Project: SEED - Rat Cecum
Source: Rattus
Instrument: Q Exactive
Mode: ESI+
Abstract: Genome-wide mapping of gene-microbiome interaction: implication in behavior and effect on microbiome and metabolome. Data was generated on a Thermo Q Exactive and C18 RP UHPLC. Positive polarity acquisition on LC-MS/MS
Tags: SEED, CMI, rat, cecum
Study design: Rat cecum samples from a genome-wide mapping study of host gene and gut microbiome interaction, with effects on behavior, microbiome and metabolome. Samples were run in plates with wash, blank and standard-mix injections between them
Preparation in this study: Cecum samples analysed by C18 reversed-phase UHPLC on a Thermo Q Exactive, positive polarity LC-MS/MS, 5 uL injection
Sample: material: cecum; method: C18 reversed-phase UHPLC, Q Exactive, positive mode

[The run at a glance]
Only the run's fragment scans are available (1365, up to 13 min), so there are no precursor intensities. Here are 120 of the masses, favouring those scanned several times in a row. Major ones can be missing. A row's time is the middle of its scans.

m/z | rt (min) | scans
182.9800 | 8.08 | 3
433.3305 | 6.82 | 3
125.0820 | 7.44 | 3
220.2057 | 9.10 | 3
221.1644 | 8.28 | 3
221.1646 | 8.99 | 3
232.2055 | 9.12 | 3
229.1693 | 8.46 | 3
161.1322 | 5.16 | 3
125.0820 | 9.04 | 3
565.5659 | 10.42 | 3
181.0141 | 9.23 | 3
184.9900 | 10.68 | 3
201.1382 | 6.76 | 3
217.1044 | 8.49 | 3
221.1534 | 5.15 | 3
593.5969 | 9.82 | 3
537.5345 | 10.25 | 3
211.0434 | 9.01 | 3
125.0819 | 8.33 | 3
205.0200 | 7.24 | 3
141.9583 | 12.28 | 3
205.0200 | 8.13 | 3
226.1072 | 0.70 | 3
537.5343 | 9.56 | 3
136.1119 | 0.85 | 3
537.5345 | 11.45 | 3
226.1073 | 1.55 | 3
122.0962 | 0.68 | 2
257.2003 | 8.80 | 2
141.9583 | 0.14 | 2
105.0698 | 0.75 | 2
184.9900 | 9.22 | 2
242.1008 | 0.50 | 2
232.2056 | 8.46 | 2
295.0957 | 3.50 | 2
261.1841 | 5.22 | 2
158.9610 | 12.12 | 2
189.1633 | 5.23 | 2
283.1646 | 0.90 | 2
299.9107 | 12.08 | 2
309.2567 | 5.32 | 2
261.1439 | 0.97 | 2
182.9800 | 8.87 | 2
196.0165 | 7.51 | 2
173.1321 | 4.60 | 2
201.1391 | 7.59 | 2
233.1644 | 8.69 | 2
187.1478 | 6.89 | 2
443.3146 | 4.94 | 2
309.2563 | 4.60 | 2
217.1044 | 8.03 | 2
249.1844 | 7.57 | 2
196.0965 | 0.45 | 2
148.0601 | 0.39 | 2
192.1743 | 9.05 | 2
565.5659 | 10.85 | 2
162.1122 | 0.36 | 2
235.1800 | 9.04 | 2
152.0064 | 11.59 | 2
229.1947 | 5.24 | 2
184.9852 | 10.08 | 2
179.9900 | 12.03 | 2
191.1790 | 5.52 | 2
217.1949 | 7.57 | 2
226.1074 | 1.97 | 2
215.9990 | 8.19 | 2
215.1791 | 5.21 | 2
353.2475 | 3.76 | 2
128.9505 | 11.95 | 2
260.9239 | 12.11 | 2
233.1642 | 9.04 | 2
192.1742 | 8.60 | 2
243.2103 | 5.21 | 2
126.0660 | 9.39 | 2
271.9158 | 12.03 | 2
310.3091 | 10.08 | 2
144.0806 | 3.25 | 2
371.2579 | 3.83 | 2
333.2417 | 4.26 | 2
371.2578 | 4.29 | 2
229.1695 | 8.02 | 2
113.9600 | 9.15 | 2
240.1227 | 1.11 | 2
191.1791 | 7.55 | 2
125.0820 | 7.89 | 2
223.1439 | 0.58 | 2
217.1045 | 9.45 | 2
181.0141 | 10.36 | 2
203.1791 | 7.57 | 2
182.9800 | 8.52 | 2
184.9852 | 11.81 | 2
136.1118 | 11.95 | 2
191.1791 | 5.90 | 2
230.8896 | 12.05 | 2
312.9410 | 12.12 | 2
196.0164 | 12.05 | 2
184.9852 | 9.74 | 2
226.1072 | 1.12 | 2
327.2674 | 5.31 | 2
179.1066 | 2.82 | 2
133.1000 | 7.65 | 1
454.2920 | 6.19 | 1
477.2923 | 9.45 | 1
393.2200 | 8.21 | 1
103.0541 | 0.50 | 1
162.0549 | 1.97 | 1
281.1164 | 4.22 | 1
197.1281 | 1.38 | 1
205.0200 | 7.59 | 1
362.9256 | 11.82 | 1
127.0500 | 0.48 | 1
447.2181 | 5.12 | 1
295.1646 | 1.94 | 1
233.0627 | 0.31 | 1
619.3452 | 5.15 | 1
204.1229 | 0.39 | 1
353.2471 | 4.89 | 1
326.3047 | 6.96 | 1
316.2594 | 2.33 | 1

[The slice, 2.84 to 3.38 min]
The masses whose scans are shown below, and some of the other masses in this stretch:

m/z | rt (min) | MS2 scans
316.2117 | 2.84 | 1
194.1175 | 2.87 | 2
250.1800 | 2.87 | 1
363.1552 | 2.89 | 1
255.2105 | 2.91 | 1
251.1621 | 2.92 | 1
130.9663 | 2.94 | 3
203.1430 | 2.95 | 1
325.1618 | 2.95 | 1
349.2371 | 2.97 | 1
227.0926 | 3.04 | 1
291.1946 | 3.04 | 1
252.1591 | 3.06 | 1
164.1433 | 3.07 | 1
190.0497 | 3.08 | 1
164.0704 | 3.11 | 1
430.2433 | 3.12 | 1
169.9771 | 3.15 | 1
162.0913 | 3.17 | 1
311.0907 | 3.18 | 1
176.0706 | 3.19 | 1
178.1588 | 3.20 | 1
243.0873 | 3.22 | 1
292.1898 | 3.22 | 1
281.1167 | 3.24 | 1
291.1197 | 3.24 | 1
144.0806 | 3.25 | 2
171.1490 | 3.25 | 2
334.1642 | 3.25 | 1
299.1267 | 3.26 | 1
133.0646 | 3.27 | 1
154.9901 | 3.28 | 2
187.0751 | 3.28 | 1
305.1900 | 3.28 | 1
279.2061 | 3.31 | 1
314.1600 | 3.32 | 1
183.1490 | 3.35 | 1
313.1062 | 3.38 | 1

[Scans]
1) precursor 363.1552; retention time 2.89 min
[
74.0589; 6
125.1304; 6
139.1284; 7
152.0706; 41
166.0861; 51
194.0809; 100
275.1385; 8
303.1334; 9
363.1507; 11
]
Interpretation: Tentative composition C18H23N2O6+.
Assigned peaks:
152.0706 C8H10NO2+
166.0861 C9H12NO2+
194.0809 C10H12NO3+
275.1385 C15H19N2O3+ loss of C3H4O3
303.1334 C16H19N2O4+ loss of C2H4O2
363.1507 C18H23N2O6+ (precursor)

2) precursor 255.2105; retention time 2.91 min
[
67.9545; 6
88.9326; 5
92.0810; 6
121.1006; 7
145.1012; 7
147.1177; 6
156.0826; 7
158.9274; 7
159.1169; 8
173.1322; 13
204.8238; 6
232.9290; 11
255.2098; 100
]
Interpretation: Tentative composition C19H27+. This scan alone may not settle the call.

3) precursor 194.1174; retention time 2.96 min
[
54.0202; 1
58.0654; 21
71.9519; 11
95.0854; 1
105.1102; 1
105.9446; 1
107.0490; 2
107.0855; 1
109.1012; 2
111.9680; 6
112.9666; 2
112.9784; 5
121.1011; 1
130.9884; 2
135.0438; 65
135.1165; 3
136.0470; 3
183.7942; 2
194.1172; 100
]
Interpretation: Ion C11H16NO2+, likely [M]+ of C11H16NO2; structure open.
Assigned peaks:
58.0654 C3H8N+
135.0438 C8H7O2+ loss of C3H9N
135.1165 C10H15+ loss of CHNO2
194.1172 C11H16NO2+ (precursor)
Structure candidates for C11H16NO2 [M]+, most likely first:
48% (4-carboxyphenyl)methyl-trimethylazanium, C[N+](C)(C)Cc1ccc(C(=O)O)cc1
3% (3-carboxyphenyl)methyl-trimethylazanium, C[N+](C)(C)Cc1cccc(C(=O)O)c1
49% none of these

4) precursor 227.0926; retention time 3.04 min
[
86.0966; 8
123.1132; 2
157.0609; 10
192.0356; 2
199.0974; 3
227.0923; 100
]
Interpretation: Mass differences fit CO to 199.0974. Low-mass fragments fit 86.0966 C5H12N+. Often a marker: 86.0966 (leucine or isoleucine immonium); isomers are possible.

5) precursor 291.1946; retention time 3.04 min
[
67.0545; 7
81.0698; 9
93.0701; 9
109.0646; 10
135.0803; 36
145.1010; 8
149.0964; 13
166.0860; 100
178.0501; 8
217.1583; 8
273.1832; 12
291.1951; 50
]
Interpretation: Tentative composition C18H27O3+.

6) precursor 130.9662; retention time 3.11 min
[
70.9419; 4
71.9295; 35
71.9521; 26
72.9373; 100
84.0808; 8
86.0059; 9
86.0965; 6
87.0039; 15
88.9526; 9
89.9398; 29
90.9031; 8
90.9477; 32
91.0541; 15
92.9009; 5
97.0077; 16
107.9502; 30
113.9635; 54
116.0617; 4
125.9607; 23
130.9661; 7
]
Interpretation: Reads as inorganic or metal-containing ion.

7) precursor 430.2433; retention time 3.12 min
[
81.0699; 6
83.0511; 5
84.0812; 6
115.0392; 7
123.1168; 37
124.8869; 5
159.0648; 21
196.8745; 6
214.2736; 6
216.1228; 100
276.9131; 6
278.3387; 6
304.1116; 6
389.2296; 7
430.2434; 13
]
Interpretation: Likely COC(=O)CCC(=O)OCCN1C(C)(C)CC(OC(=O)CCC(=O)OC)CC1(C)C (C21H35NO8, [M+H]+).
Assigned peaks:
81.0699 C6H9+
84.0812 C5H10N+ tetrahydropyridinium (piperidine type)
115.0392 C5H7O3+ (piece *C(=O)CCC(=O)OC)
123.1168 C9H15+
159.0648 C7H11O4+ (piece *CCOC(=O)CCC(=O)OC)
216.1228 C10H18NO4+
430.2434 C21H36NO8+ (precursor)
Structure candidates for C21H35NO8 [M+H]+, most likely first:
75% COC(=O)CCC(=O)OCCN1C(C)(C)CC(OC(=O)CCC(=O)OC)CC1(C)C
25% none of these

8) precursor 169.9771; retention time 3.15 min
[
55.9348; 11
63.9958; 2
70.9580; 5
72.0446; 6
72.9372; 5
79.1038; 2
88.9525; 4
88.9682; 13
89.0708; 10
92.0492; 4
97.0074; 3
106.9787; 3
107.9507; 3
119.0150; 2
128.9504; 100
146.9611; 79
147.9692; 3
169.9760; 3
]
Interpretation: Reads as inorganic or metal-containing ion.

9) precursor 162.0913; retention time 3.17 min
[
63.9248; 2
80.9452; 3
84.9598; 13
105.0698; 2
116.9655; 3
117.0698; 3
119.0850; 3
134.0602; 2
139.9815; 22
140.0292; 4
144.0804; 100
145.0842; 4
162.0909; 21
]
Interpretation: Likely Indole-3-ethanol, OCCc1c[nH]c2ccccc12 (C10H11NO, [M+H]+).
Assigned peaks:
144.0804 C10H10N+ loss of H2O
162.0909 C10H12NO+ (precursor)
Structure candidates for C10H11NO [M+H]+, most likely first:
73% Indole-3-ethanol, OCCc1c[nH]c2ccccc12
27% none of these

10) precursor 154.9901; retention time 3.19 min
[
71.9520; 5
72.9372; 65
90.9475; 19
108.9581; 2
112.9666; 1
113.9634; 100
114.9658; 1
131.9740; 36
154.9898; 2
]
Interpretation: Reads as inorganic or metal-containing ion.

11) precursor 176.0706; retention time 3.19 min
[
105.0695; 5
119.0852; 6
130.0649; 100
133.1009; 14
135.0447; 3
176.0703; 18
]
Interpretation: Likely Indole-3-acetic acid, O=C(O)Cc1c[nH]c2ccccc12 (C10H9NO2, [M+H]+). Likely class: Indoles and derivatives.
Assigned peaks:
105.0695 C8H9+ loss of C2HNO2
130.0649 C9H8N+ indolylmethyl (quinolinium)
176.0703 C10H10NO2+ (precursor)
Structure candidates for C10H9NO2 [M+H]+, most likely first:
76% Indole-3-acetic acid, O=C(O)Cc1c[nH]c2ccccc12
24% none of these

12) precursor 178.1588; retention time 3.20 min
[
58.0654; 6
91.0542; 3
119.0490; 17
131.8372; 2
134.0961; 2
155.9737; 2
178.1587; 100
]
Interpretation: Tentative composition C12H20N+.

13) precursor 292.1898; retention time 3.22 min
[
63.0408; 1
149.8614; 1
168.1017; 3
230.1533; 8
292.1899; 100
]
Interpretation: Ion C17H26NO3+, likely [M+H]+ of C17H25NO3; structure open.
Assigned peaks:
168.1017 C9H14NO2+
230.1533 C15H20NO+ loss of C2H6O2
292.1899 C17H26NO3+ (precursor)

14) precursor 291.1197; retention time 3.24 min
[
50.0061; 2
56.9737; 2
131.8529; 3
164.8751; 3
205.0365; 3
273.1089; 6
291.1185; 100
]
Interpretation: Tentative composition C14H20NaO5+.

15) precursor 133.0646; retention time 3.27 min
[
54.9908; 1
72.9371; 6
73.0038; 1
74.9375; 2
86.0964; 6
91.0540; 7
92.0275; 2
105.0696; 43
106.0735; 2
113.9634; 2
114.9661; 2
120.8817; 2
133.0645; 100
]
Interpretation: Mass differences fit CO to 105.0696, C2H2O to 91.0540. Low-mass fragments fit 105.0696 C8H9+, 91.0540 C7H7+, 86.0964 C5H12N+. Often a marker: 91.0540 (benzyl or tropylium); isomers are possible.

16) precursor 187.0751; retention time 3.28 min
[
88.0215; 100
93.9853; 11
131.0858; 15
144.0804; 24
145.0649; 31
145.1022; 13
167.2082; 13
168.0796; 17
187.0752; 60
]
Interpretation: Composition C12H11O2+; not identified further. This scan alone may not settle the call.

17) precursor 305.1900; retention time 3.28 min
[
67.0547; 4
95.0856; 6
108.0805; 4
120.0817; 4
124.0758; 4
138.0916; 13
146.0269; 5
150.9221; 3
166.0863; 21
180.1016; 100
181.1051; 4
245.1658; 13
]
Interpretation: Low-mass fragments fit 95.0856 C7H11+.

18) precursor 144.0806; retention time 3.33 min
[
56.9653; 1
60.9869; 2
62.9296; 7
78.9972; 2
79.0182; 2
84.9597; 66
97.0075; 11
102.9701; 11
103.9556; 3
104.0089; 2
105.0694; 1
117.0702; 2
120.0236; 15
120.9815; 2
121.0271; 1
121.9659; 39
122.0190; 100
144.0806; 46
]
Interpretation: Composition C10H10N+; not identified further. Possibly formed in the source. Much of the strong signal is not assigned to this ion.

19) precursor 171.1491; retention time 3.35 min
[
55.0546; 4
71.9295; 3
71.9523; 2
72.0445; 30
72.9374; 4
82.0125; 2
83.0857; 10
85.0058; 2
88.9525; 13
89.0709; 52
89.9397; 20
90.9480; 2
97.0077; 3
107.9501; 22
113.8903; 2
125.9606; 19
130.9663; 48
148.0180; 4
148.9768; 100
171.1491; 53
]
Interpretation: Tentative composition C9H19N2O+. Much of the strong signal is not assigned to this ion.

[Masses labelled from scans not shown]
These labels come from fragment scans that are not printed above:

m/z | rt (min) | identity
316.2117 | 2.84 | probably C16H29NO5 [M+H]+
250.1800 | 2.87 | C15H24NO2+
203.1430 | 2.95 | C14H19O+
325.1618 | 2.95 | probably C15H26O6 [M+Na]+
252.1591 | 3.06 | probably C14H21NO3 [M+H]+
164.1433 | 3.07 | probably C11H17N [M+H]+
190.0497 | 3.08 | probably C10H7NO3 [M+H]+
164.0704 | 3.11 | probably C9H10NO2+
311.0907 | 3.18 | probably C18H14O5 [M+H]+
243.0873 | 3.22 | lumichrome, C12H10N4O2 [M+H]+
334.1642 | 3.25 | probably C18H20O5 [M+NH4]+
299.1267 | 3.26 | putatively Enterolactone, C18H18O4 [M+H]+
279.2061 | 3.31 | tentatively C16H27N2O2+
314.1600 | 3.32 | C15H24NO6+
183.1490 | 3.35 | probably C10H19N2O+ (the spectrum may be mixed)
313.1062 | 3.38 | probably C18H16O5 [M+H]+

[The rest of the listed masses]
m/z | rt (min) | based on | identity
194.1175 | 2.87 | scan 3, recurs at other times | probably C11H16NO2 [M]+ (perhaps background, or a peak's tail)
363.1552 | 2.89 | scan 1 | tentatively C18H23N2O6+
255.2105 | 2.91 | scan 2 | tentatively C19H27+
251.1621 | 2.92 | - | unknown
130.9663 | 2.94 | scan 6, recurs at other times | probably an inorganic or metal-containing ion (perhaps background, or a peak's tail)
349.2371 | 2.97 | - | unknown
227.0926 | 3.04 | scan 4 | unknown
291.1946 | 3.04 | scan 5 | tentatively C18H27O3+
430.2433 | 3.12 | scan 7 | likely COC(=O)CCC(=O)OCCN1C(C)(C)CC(OC(=O)CCC(=O)OC)CC1(C)C, C21H35NO8 [M+H]+, usually a lab contaminant
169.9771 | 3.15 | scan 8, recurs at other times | probably an inorganic or metal-containing ion (perhaps background, or a peak's tail)
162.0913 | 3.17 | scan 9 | likely Indole-3-ethanol, C10H11NO [M+H]+
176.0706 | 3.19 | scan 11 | likely Indole-3-acetic acid, C10H9NO2 [M+H]+
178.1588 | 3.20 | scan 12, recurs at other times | tentatively C12H20N+ (perhaps background, or a peak's tail)
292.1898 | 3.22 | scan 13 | probably C17H25NO3 [M+H]+
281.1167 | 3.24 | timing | probably [M+H-H2O]+ of the molecule that gives 299.1267 (putatively Enterolactone)
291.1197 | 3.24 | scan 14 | tentatively C14H20NaO5+
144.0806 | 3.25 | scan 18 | probably C10H10N+ (the spectrum may be mixed)
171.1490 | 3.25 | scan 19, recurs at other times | tentatively C9H19N2O+ (the spectrum may be mixed) (perhaps background, or a peak's tail)
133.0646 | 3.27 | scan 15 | unknown
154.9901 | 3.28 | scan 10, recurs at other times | probably an inorganic or metal-containing ion (perhaps background, or a peak's tail)
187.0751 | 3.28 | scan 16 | probably C12H11O2+
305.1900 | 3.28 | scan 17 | unknown

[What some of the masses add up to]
- At 3.26 min, 2 masses probably come from one molecule, putatively Enterolactone (C18H18O4): 299.1267 [M+H]+ and 281.1167 [M+H-H2O]+.